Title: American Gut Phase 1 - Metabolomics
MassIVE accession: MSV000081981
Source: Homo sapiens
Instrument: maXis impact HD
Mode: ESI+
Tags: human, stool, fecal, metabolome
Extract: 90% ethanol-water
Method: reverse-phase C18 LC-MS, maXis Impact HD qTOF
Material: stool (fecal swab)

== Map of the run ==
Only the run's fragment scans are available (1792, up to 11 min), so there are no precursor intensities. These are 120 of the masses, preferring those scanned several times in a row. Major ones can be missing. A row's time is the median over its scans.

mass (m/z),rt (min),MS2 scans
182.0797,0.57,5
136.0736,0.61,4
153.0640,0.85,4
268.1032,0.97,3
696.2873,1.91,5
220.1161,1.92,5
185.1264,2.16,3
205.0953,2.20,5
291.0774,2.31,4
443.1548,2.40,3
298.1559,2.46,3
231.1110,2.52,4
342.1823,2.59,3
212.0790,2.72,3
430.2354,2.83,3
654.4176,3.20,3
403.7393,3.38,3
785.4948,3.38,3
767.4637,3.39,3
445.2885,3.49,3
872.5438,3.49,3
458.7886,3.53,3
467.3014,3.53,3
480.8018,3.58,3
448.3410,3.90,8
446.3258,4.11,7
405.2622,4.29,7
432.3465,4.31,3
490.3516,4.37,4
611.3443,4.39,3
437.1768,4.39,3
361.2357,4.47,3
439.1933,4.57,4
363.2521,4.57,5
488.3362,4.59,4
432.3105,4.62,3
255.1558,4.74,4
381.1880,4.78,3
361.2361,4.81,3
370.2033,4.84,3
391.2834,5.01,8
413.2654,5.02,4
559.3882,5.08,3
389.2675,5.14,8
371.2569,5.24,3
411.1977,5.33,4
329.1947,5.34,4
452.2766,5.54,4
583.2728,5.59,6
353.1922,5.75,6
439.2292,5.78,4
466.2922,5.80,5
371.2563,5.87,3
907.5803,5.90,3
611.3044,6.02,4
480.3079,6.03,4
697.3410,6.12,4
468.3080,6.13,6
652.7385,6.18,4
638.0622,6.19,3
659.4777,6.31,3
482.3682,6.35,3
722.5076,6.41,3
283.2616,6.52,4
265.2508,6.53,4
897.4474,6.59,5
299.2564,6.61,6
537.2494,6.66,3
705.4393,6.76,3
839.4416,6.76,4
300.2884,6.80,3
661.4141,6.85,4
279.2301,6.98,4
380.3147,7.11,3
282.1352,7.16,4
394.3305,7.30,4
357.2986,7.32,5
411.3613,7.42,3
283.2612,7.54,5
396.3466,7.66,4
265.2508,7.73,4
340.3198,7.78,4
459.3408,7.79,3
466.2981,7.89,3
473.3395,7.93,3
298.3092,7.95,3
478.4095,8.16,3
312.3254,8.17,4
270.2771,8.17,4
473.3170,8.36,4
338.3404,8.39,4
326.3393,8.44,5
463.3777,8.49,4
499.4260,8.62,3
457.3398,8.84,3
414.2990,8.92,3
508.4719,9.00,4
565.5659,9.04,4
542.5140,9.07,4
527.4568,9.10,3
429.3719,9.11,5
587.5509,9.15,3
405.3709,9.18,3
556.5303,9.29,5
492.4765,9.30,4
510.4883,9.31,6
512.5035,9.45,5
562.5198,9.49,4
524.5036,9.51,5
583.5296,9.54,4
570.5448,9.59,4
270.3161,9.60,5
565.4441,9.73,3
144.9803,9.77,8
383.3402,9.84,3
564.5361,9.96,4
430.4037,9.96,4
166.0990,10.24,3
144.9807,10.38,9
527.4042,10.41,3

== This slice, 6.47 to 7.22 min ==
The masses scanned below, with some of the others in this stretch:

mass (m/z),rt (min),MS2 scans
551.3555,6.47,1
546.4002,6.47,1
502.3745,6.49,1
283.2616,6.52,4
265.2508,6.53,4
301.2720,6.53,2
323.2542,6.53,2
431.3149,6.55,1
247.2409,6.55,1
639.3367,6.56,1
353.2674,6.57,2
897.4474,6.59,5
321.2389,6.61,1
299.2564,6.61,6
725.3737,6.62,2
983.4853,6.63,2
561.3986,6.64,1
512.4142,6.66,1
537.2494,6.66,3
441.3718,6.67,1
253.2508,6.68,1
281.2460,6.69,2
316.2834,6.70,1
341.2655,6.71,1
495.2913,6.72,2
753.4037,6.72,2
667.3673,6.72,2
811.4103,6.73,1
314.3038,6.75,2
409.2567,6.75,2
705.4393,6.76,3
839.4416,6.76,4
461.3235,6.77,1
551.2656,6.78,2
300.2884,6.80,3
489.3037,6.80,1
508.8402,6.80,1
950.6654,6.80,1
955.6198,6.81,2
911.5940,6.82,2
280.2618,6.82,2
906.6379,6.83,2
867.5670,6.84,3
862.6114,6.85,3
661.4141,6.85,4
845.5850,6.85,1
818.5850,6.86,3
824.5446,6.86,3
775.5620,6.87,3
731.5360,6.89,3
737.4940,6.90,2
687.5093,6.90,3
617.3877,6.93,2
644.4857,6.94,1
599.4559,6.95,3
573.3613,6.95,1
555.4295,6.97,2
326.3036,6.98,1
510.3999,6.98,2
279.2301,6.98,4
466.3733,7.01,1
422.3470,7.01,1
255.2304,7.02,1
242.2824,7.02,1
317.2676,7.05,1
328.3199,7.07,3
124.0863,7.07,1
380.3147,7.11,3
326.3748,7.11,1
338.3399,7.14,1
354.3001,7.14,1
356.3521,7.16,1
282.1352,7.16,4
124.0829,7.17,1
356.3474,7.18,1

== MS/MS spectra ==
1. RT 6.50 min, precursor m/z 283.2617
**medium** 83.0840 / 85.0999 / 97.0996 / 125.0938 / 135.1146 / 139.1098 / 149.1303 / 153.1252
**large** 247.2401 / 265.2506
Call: The ion is C18H35O2+.
Peak assignments: 265.2506 C18H33O+ (loss of H2O); 247.2401 C18H31+ (loss of 2 H2O); 153.1252 C10H17O+ (loss of C8H18O); 149.1303 C11H17+; 139.1098 C9H15O+ (loss of C9H20O); 135.1146 C10H15+; 125.0938 C8H13O+ (loss of C10H22O); 97.0996 C7H13+ (loss of C11H22O2); 85.0999 C6H13+ (loss of C12H22O2); 83.0840 C6H11+

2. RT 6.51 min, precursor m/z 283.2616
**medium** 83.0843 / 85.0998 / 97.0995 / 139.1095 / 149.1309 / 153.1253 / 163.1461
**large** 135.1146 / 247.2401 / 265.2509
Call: The ion is C18H35O2+.
Peak assignments: 265.2509 C18H33O+ (loss of H2O); 247.2401 C18H31+ (loss of 2 H2O); 153.1253 C10H17O+ (loss of C8H18O); 149.1309 C11H17+; 139.1095 C9H15O+ (loss of C9H20O); 135.1146 C10H15+; 97.0995 C7H13+ (loss of C11H22O2); 85.0998 C6H13+ (loss of C12H22O2); 83.0843 C6H11+

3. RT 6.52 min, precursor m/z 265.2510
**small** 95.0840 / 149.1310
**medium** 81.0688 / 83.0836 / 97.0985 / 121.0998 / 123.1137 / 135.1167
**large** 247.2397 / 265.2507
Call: The ion is C18H33O+. Likely class: Fatty Acyls.
Peak assignments: 265.2507 precursor; 247.2397 C18H31+ (loss of H2O); 149.1310 C11H17+ (loss of C7H16O); 135.1167 C10H15+ (loss of C8H18O); 121.0998 C9H13+ (loss of C9H20O); 95.0840 C7H11+ (loss of C11H22O); 83.0836 C6H11+ (loss of C12H22O); 81.0688 C6H9+ (loss of C12H24O)

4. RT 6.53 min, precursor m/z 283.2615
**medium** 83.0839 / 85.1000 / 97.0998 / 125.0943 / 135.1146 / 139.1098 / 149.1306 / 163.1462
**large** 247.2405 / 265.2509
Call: The ion is C18H35O2+.
Peak assignments: 265.2509 C18H33O+ (loss of H2O); 247.2405 C18H31+ (loss of 2 H2O); 149.1306 C11H17+; 139.1098 C9H15O+ (loss of C9H20O); 135.1146 C10H15+; 125.0943 C8H13O+ (loss of C10H22O); 97.0998 C7H13+ (loss of C11H22O2); 85.1000 C6H13+ (loss of C12H22O2); 83.0839 C6H11+

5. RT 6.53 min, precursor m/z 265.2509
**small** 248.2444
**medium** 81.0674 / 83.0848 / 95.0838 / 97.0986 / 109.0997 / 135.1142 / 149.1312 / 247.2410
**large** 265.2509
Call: The ion is C18H33O+.
Peak assignments: 265.2509 precursor; 247.2410 C18H31+ (loss of H2O); 149.1312 C11H17+ (loss of C7H16O); 135.1142 C10H15+ (loss of C8H18O); 109.0997 C8H13+ (loss of C10H20O); 95.0838 C7H11+ (loss of C11H22O); 83.0848 C6H11+ (loss of C12H22O)

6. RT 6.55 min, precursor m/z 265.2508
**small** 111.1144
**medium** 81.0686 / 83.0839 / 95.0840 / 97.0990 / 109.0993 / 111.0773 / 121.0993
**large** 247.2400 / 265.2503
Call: The ion is C18H33O+.
Peak assignments: 265.2503 precursor; 247.2400 C18H31+ (loss of H2O); 121.0993 C9H13+ (loss of C9H20O); 111.1144 C8H15+ (loss of C10H18O); 109.0993 C8H13+ (loss of C10H20O); 97.0990 C7H13+ (loss of C11H20O); 95.0840 C7H11+ (loss of C11H22O); 83.0839 C6H11+ (loss of C12H22O); 81.0686 C6H9+ (loss of C12H24O)

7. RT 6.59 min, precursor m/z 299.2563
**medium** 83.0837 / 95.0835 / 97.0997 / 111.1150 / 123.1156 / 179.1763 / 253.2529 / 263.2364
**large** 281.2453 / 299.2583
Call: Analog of FA 18:2;O; mass difference +2.0157, +H2. 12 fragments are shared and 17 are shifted. That gives C18H34O3 ([M+H]+). Treat the relationship as a lead only.
Peak assignments: 299.2583 precursor; 281.2453 C18H33O2+ (loss of H2O); 263.2364 C18H31O+ (loss of 2 H2O); 179.1763 C13H23+ (loss of C5H12O3); 123.1156 C9H15+ (loss of C9H20O3); 111.1150 C8H15+ (loss of C10H20O3); 97.0997 C7H13+; 95.0835 C7H11+; 83.0837 C6H11+

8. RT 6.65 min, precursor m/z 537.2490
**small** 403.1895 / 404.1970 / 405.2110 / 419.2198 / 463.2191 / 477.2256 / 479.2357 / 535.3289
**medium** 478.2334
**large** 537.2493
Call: C32H33N4O4+; most likely C32H32N4O4 as [M+H]+. No structure assigned. A better scan would help confirm this.
Structure candidates for C32H32N4O4 [M+H]+, most likely first: CCC1=C(C)C2=CC3=NC(=CC4=NC(=CC5=NC(=CC1=N2)C(C)=C5)C(C)=C4CCC(=O)O)C(CCC(=O)O)=C3C (11%); CCC1=C(C)C2=NC1=CC1=NC(=CC3=NC(=CC4=NC(=C2)C(C)=C4C(=O)O)C(CCC(=O)O)=C3C)C(C)=C1CC (3%); CC1=C(C)C2=NC1=CC1=NC(=CC3=NC(=CC4=NC(=C2)C(C)=C4C)C(C)=C3CCC(=O)O)C(CCC(=O)O)=C1C (in silico) (3%); not listed (83%)
Peak assignments: 537.2493 precursor; 477.2256 C30H29N4O2+ (loss of C2H4O2); 405.2110 C25H29N2O3+ (loss of C7H4N2O)

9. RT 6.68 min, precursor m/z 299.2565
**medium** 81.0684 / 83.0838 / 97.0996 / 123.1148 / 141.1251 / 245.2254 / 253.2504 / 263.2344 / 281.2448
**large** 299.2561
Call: The ion is C18H35O3+.
Peak assignments: 299.2561 precursor; 281.2448 C18H33O2+ (loss of H2O); 263.2344 C18H31O+ (loss of 2 H2O); 253.2504 C17H33O+ (loss of CH2O2); 245.2254 C18H29+ (loss of 3 H2O); 141.1251 C9H17O+ (loss of C9H18O2); 123.1148 C9H15+ (loss of C9H20O3); 97.0996 C7H13+; 83.0838 C6H11+; 81.0684 C6H9+

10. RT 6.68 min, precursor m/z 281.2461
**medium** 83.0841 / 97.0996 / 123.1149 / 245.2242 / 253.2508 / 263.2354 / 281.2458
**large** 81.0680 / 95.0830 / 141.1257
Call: Elutes with scan 7, and the two masses fit one molecule, C18H34O3, as [M+H]+ there and [M+H-H2O]+ here. The ion is then C18H33O2+.
Peak assignments: 281.2458 precursor; 263.2354 C18H31O+ (loss of H2O); 253.2508 C17H33O+ (loss of CO); 245.2242 C18H29+ (loss of 2 H2O); 141.1257 C9H17O+ (loss of C9H16O); 123.1149 C9H15+ (loss of C9H18O2); 97.0996 C7H13+ (loss of C11H20O2); 83.0841 C6H11+ (loss of C12H22O2); 81.0680 C6H9+

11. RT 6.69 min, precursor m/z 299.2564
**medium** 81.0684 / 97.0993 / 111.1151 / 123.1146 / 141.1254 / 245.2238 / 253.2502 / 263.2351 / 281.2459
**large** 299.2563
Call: Level 3: related to FA 18:2, with +H2O (+18.0106 Da). (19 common, 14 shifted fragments) Ion formula C18H35O3+. The link is tentative.
Peak assignments: 299.2563 precursor; 281.2459 C18H33O2+ (loss of H2O); 263.2351 C18H31O+ (loss of 2 H2O); 245.2238 C18H29+ (loss of 3 H2O); 141.1254 C9H17O+ (loss of C9H18O2); 123.1146 C9H15+ (loss of C9H20O3); 111.1151 C8H15+ (loss of C10H20O3); 97.0993 C7H13+; 81.0684 C6H9+

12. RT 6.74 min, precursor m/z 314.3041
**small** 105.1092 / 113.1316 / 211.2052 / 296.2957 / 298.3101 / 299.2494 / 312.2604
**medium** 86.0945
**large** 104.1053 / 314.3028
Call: C19H40NO2+; most likely C19H39NO2 as [M+H]+. No structure assigned.
Structure candidates for C19H39NO2 [M+H]+, most likely first: N-[(2R)-1-hydroxy-3-methylbutan-2-yl]tetradecanamide, CCCCCCCCCCCCCC(=O)NC(CO)C(C)C (14%); not listed (86%)
Peak assignments: 314.3028 precursor; 211.2052 C14H27O+ (loss of C5H13NO); 104.1053 C5H14NO+; 86.0945 C5H12N+

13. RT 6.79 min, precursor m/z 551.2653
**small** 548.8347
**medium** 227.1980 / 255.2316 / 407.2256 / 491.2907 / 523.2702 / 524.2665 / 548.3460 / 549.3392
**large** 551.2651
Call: Losses from the precursor: CO to 523.2702.

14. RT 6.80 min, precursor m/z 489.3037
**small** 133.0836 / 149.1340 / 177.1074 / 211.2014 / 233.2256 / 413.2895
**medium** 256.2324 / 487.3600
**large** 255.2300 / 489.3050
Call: Best ion formula, uncertain: C25H45O9+. This spectrum alone may not be enough to confirm it.
Peak assignments: 489.3050 precursor; 413.2895 C23H41O6+ (loss of C2H4O3); 255.2300 C16H31O2+; 233.2256 C17H29+; 133.0836 C6H13O3+

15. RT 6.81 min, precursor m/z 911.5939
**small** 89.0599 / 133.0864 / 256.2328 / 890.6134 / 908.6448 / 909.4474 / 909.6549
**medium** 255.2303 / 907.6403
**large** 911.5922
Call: Best ion formula, uncertain: C44H88NaO17+.

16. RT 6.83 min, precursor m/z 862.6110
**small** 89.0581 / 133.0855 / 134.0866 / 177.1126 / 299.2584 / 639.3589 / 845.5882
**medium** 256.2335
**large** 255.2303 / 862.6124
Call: Likely CCCCCCCCCCCCCC(=O)OCCOCCOCCOCCOCCOCCOCCOCCOCCOCCOCCOCCOCCOCCO or a close isomer (C42H84O16, [M+NH4]+). Likely class: Fatty Acyls.
Peak assignments: 862.6124 precursor; 255.2303 C16H31O2+; 133.0855 C6H13O3+; 89.0581 C4H9O2+

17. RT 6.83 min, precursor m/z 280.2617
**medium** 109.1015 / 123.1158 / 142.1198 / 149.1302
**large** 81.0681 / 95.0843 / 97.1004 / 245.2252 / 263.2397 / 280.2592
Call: A weak lead: FA 18:2 amide, C18H33NO, [M+H]+.
Peak assignments: 280.2592 precursor; 245.2252 C18H29+ (loss of H2O + NH3); 149.1302 C11H17+ (loss of C7H17NO); 123.1158 C9H15+ (loss of C9H19NO); 109.1015 C8H13+ (loss of C10H21NO); 97.1004 C7H13+ (loss of C11H21NO); 95.0843 C7H11+ (loss of C11H23NO); 81.0681 C6H9+ (loss of C12H25NO)

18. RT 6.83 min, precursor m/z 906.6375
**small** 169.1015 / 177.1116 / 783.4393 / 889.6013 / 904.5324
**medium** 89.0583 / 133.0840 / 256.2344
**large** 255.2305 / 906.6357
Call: Likely CCCCCCCCCCCCCC(=O)OCCOCCOCCOCCOCCOCCOCCOCCOCCOCCOCCOCCOCCOCCOCCO or a close isomer (C44H88O17, [M+NH4]+).
Peak assignments: 906.6357 precursor; 255.2305 C16H31O2+; 177.1116 C8H17O4+; 133.0840 C6H13O3+; 89.0583 C4H9O2+

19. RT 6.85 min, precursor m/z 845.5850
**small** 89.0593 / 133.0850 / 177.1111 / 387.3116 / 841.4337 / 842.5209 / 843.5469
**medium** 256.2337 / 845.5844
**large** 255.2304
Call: Appears at about the same time as scan 16, and the two masses fit one molecule, C42H84O16, as [M+NH4]+ there and [M+H]+ here. [M+H]+ of C42H84O16; a weak lead is CCCCCCCCCCCCCC(=O)OCCOCCOCCOCCOCCOCCOCCOCCOCCOCCOCCOCCOCCOCCO or something close to it.
Peak assignments: 845.5844 precursor; 255.2304 C16H31O2+; 177.1111 C8H17O4+; 133.0850 C6H13O3+; 89.0593 C4H9O2+

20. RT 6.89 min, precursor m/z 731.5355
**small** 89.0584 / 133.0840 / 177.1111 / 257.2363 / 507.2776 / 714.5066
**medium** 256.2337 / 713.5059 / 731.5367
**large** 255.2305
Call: Best ion formula, uncertain: C42H76NaO8+. This ion alone may not settle the call.
Peak assignments: 731.5367 precursor; 255.2305 C16H31O2+

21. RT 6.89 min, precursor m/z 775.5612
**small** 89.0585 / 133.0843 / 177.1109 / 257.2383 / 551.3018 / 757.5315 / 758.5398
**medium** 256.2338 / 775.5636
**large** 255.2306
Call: Best ion formula, uncertain: C39H81O14+. What was isolated is the M+2 isotope of that ion.

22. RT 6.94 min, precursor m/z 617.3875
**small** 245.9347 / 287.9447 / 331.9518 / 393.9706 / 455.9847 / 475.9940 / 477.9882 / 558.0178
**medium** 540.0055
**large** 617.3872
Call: Best ion formula, uncertain: C30H58NaO11+. A better scan would help confirm this.

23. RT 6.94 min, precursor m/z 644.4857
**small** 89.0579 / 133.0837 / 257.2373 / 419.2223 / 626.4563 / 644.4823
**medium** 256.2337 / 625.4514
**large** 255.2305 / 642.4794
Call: Best ion formula, uncertain: C34H71KNO7+. This ion alone may not settle the call.
Peak assignments: 255.2305 C16H31O2+

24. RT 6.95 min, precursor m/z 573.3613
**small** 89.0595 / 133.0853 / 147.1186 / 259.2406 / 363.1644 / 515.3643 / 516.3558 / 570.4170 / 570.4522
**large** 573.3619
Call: C28H54NaO10+; most likely C28H54O10 as [M+Na]+. No structure assigned. A better scan would help confirm this.
Structure candidates for C28H54O10 [M+Na]+, most likely first: CCCCCCCCCCCCCC(=O)OCCOCCOCCOCCOCCOCCOCC(=O)O (in silico) (19%); not listed (81%)
Peak assignments: 573.3619 precursor; 363.1644 C16H27O9+; 259.2406 C19H31+; 133.0853 C6H13O3+; 89.0595 C4H9O2+

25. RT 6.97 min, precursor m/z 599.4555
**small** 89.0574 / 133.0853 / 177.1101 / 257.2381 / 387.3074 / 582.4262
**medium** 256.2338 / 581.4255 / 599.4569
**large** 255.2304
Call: Best ion formula, uncertain: C40H59N2O2+. This spectrum alone may not be enough to confirm it.
Peak assignments: 599.4569 precursor; 255.2304 C16H31O2+

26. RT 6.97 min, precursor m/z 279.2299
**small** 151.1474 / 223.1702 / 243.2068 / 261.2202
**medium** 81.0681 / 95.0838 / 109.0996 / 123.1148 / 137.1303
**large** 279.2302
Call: Probably FA 18:3, C18H30O2, as [M+H]+.
Peak assignments: 279.2302 precursor; 261.2202 C18H29O+ (loss of H2O); 243.2068 C18H27+ (loss of 2 H2O); 151.1474 C11H19+ (loss of C7H12O2); 137.1303 C10H17+ (loss of C8H14O2); 123.1148 C9H15+ (loss of C9H16O2); 109.0996 C8H13+ (loss of C10H18O2); 95.0838 C7H11+ (loss of C11H20O2); 81.0681 C6H9+ (loss of C12H22O2)

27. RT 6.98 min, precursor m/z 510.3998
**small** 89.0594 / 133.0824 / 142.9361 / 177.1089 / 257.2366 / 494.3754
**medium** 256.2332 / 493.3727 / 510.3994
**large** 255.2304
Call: [M+NH4]+ of C26H52O8; a weak lead is CCCCCCCCCCCCCC(=O)OCCOCCOCCOCCOCCOCCO or something close to it. Likely class: Fatty Acyls.
Peak assignments: 510.3994 precursor; 493.3727 C26H53O8+ (loss of NH3); 255.2304 C16H31O2+

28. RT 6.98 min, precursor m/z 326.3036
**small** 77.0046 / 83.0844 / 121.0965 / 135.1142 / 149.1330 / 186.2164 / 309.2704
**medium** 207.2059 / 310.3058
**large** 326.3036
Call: C20H40NO2+; most likely C20H39NO2 as [M+H]+. No structure assigned.

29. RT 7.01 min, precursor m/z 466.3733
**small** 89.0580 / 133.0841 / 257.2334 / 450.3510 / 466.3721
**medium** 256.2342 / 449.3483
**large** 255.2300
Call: [M+NH4]+ of C24H48O7; a weak lead is CCCCCCCCCCCCCC(=O)OCCOCCOCCOCCOCCO or something close to it.
Peak assignments: 466.3721 precursor; 255.2300 C16H31O2+

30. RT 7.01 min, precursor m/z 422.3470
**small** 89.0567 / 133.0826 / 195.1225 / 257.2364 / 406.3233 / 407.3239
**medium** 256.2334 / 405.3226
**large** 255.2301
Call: The ion is C22H48NO6+. Much of the strong signal is not assigned to this ion.

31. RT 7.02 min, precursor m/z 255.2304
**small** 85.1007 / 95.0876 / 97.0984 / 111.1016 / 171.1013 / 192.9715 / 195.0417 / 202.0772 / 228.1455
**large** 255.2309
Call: Best ion formula, uncertain: C16H31O2+.

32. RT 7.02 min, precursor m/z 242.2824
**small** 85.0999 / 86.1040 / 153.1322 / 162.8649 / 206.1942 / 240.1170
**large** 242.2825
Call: The ion is C16H36N+.

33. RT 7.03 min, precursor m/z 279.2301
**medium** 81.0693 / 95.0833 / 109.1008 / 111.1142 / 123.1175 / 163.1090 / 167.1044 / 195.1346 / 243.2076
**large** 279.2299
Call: The ion is C18H31O2+.
Peak assignments: 279.2299 precursor; 243.2076 C18H27+ (loss of 2 H2O); 195.1346 C12H19O2+ (loss of C6H12); 167.1044 C10H15O2+ (loss of C8H16); 163.1090 C11H15O+ (loss of C7H16O); 109.1008 C8H13+ (loss of C10H18O2); 95.0833 C7H11+ (loss of C11H20O2); 81.0693 C6H9+ (loss of C12H22O2)

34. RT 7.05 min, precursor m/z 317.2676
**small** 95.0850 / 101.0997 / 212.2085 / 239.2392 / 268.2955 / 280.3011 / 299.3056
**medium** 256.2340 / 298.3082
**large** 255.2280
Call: Likely 2-(2-hydroxyethoxy)ethyl tetradecanoate, CCCCCCCCCCCCCC(=O)OCCOCCO or a close isomer (C18H36O4, [M+H]+). A better scan would help confirm this.
Peak assignments: 255.2280 C16H31O2+ (loss of C2H6O2); 95.0850 C7H11+

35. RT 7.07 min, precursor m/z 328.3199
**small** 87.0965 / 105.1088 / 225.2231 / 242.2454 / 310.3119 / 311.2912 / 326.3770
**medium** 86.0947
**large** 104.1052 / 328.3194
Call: Best ion formula, uncertain: C20H42NO2+.
Peak assignments: 328.3194 precursor; 242.2454 C15H32NO+ (loss of C5H10O); 104.1052 C5H14NO+; 86.0947 C5H12N+

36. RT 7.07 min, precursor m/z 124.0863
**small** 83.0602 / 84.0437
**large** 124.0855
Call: The ion is C6H10N3+. Likely class: Diazines. A better scan would help confirm this.
Peak assignments: 124.0855 precursor; 83.0602 C4H7N2+ (loss of C2H3N)

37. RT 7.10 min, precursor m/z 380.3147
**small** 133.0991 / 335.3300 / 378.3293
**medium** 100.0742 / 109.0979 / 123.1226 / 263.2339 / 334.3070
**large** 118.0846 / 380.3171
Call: A weak lead: FA 18:2 amide of valine, C23H41NO3, [M+H]+.
Peak assignments: 380.3171 precursor; 334.3070 C22H40NO+ (loss of CH2O2); 263.2339 C18H31O+ (loss of C5H11NO2); 133.0991 C10H13+; 118.0846 C5H12NO2+; 100.0742 C5H10NO+

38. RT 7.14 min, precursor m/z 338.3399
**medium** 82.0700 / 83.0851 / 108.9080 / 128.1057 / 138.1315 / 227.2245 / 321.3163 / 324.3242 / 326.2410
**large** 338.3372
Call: Best ion formula, uncertain: C22H44NO+.

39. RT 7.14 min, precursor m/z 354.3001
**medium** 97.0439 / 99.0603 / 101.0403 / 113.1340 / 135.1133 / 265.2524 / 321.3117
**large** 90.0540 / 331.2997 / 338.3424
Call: By mass alone: 90.0540 C3H8NO2+.

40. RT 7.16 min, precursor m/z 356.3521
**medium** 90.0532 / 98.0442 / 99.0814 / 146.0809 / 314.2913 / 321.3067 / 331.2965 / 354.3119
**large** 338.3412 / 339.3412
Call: Best ion formula, uncertain: C22H46NO2+.

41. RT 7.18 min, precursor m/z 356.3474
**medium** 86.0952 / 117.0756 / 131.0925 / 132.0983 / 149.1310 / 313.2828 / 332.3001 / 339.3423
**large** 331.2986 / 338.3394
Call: C22H46NO2+; most likely C22H45NO2 as [M+H]+. No structure assigned. A better scan would help confirm this.
Peak assignments: 338.3394 C22H44NO+ (loss of H2O); 149.1310 C11H17+; 86.0952 C5H12N+

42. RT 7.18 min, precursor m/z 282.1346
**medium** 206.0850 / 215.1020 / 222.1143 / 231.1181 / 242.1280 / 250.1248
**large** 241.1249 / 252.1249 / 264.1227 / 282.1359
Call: Losses from the precursor: H2O to 264.1227, C2H4O2 to 222.1143.

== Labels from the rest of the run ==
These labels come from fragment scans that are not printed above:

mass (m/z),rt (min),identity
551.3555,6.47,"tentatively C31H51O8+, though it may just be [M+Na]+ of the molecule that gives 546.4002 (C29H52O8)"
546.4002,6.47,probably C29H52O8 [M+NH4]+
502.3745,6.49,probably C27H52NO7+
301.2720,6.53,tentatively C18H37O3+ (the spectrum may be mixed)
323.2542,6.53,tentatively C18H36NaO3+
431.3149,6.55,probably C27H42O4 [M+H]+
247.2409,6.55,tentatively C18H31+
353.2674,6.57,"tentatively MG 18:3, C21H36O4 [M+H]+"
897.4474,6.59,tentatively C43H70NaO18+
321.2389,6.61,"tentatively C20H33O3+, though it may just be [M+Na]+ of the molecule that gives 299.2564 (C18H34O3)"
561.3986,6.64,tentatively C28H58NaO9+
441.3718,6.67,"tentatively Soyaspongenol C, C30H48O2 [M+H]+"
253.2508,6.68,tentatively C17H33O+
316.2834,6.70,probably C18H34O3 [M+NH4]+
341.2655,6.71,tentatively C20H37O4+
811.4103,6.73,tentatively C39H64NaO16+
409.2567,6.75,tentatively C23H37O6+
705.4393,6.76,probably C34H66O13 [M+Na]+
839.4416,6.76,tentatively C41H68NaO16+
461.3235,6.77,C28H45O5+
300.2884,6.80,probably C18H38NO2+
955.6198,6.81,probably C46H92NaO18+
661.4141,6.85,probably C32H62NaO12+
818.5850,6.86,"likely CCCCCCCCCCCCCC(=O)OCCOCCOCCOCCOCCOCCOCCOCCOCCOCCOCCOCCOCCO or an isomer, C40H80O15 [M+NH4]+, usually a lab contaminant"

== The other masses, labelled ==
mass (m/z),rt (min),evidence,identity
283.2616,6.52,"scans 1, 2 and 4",C18H35O2+
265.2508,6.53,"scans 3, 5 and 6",C18H33O+
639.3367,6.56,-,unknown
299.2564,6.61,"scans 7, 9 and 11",probably C18H34O3 [M+H]+
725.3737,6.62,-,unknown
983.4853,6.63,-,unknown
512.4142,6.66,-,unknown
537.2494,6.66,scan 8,probably C32H32N4O4 [M+H]+
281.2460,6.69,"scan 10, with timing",probably [M+H-H2O]+ of the molecule that gives 299.2564 (C18H34O3)
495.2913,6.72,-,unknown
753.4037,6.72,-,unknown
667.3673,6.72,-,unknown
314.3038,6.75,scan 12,probably C19H39NO2 [M+H]+
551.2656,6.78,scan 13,unknown
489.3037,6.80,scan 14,tentatively C25H45O9+
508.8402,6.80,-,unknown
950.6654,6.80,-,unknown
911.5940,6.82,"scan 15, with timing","probably [M+Na]+ of the molecule that gives 906.6379 (C44H88O17), usually a lab contaminant"
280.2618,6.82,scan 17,"tentatively FA 18:2 amide, C18H33NO [M+H]+"
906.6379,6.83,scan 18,"likely CCCCCCCCCCCCCC(=O)OCCOCCOCCOCCOCCOCCOCCOCCOCCOCCOCCOCCOCCOCCOCCO or an isomer, C44H88O17 [M+NH4]+, usually a lab contaminant"
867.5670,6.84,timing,"probably [M+Na]+ of the molecule that gives 862.6114 (C42H84O16), usually a lab contaminant"
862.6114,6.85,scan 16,"likely CCCCCCCCCCCCCC(=O)OCCOCCOCCOCCOCCOCCOCCOCCOCCOCCOCCOCCOCCOCCO or an isomer, C42H84O16 [M+NH4]+, usually a lab contaminant"
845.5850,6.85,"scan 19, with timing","probably [M+H]+ of the molecule that gives 862.6114 (C42H84O16), usually a lab contaminant"
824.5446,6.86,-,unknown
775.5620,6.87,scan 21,perhaps an isotope peak of C39H81O14+
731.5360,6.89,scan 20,tentatively C42H76NaO8+
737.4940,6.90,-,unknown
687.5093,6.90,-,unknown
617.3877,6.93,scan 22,tentatively C30H58NaO11+
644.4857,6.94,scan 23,tentatively C34H71KNO7+
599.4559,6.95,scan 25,tentatively C40H59N2O2+
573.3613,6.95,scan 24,probably C28H54O10 [M+Na]+
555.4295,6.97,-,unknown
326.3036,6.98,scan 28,probably C20H39NO2 [M+H]+
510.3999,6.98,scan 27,"tentatively CCCCCCCCCCCCCC(=O)OCCOCCOCCOCCOCCOCCO or an isomer, C26H52O8 [M+NH4]+, usually a lab contaminant"
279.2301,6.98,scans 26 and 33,"likely FA 18:3, C18H30O2 [M+H]+"
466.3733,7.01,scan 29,"tentatively CCCCCCCCCCCCCC(=O)OCCOCCOCCOCCOCCO or an isomer, C24H48O7 [M+NH4]+, usually a lab contaminant"
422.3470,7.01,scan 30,probably C22H48NO6+ (the spectrum may be mixed)
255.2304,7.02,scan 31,tentatively C16H31O2+
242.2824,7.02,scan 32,probably C16H36N+
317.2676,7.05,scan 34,"likely 2-(2-hydroxyethoxy)ethyl tetradecanoate or an isomer, C18H36O4 [M+H]+, usually a lab contaminant"
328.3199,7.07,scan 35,tentatively C20H42NO2+
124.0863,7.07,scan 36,probably C6H10N3+
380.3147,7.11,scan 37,"tentatively FA 18:2 amide of valine, C23H41NO3 [M+H]+"
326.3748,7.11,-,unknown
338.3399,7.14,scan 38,tentatively C22H44NO+
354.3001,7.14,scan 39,unknown
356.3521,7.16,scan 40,tentatively C22H46NO2+
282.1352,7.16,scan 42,unknown
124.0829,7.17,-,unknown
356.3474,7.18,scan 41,probably C22H45NO2 [M+H]+

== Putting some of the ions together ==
- At 6.61 min, 2 masses probably come from one molecule, C18H34O3: 299.2564 [M+H]+ and 281.2460 [M+H-H2O]+.
- At 6.83 min, 2 masses probably come from one molecule, likely CCCCCCCCCCCCCC(=O)OCCOCCOCCOCCOCCOCCOCCOCCOCCOCCOCCOCCOCCOCCOCCO or an isomer (C44H88O17), usually a lab contaminant: 906.6379 [M+NH4]+ and 911.5940 [M+Na]+.
- At 6.85 min, 3 masses probably come from one molecule, likely CCCCCCCCCCCCCC(=O)OCCOCCOCCOCCOCCOCCOCCOCCOCCOCCOCCOCCOCCOCCO or an isomer (C42H84O16), usually a lab contaminant: 862.6114 [M+NH4]+, 845.5850 [M+H]+ and 867.5670 [M+Na]+.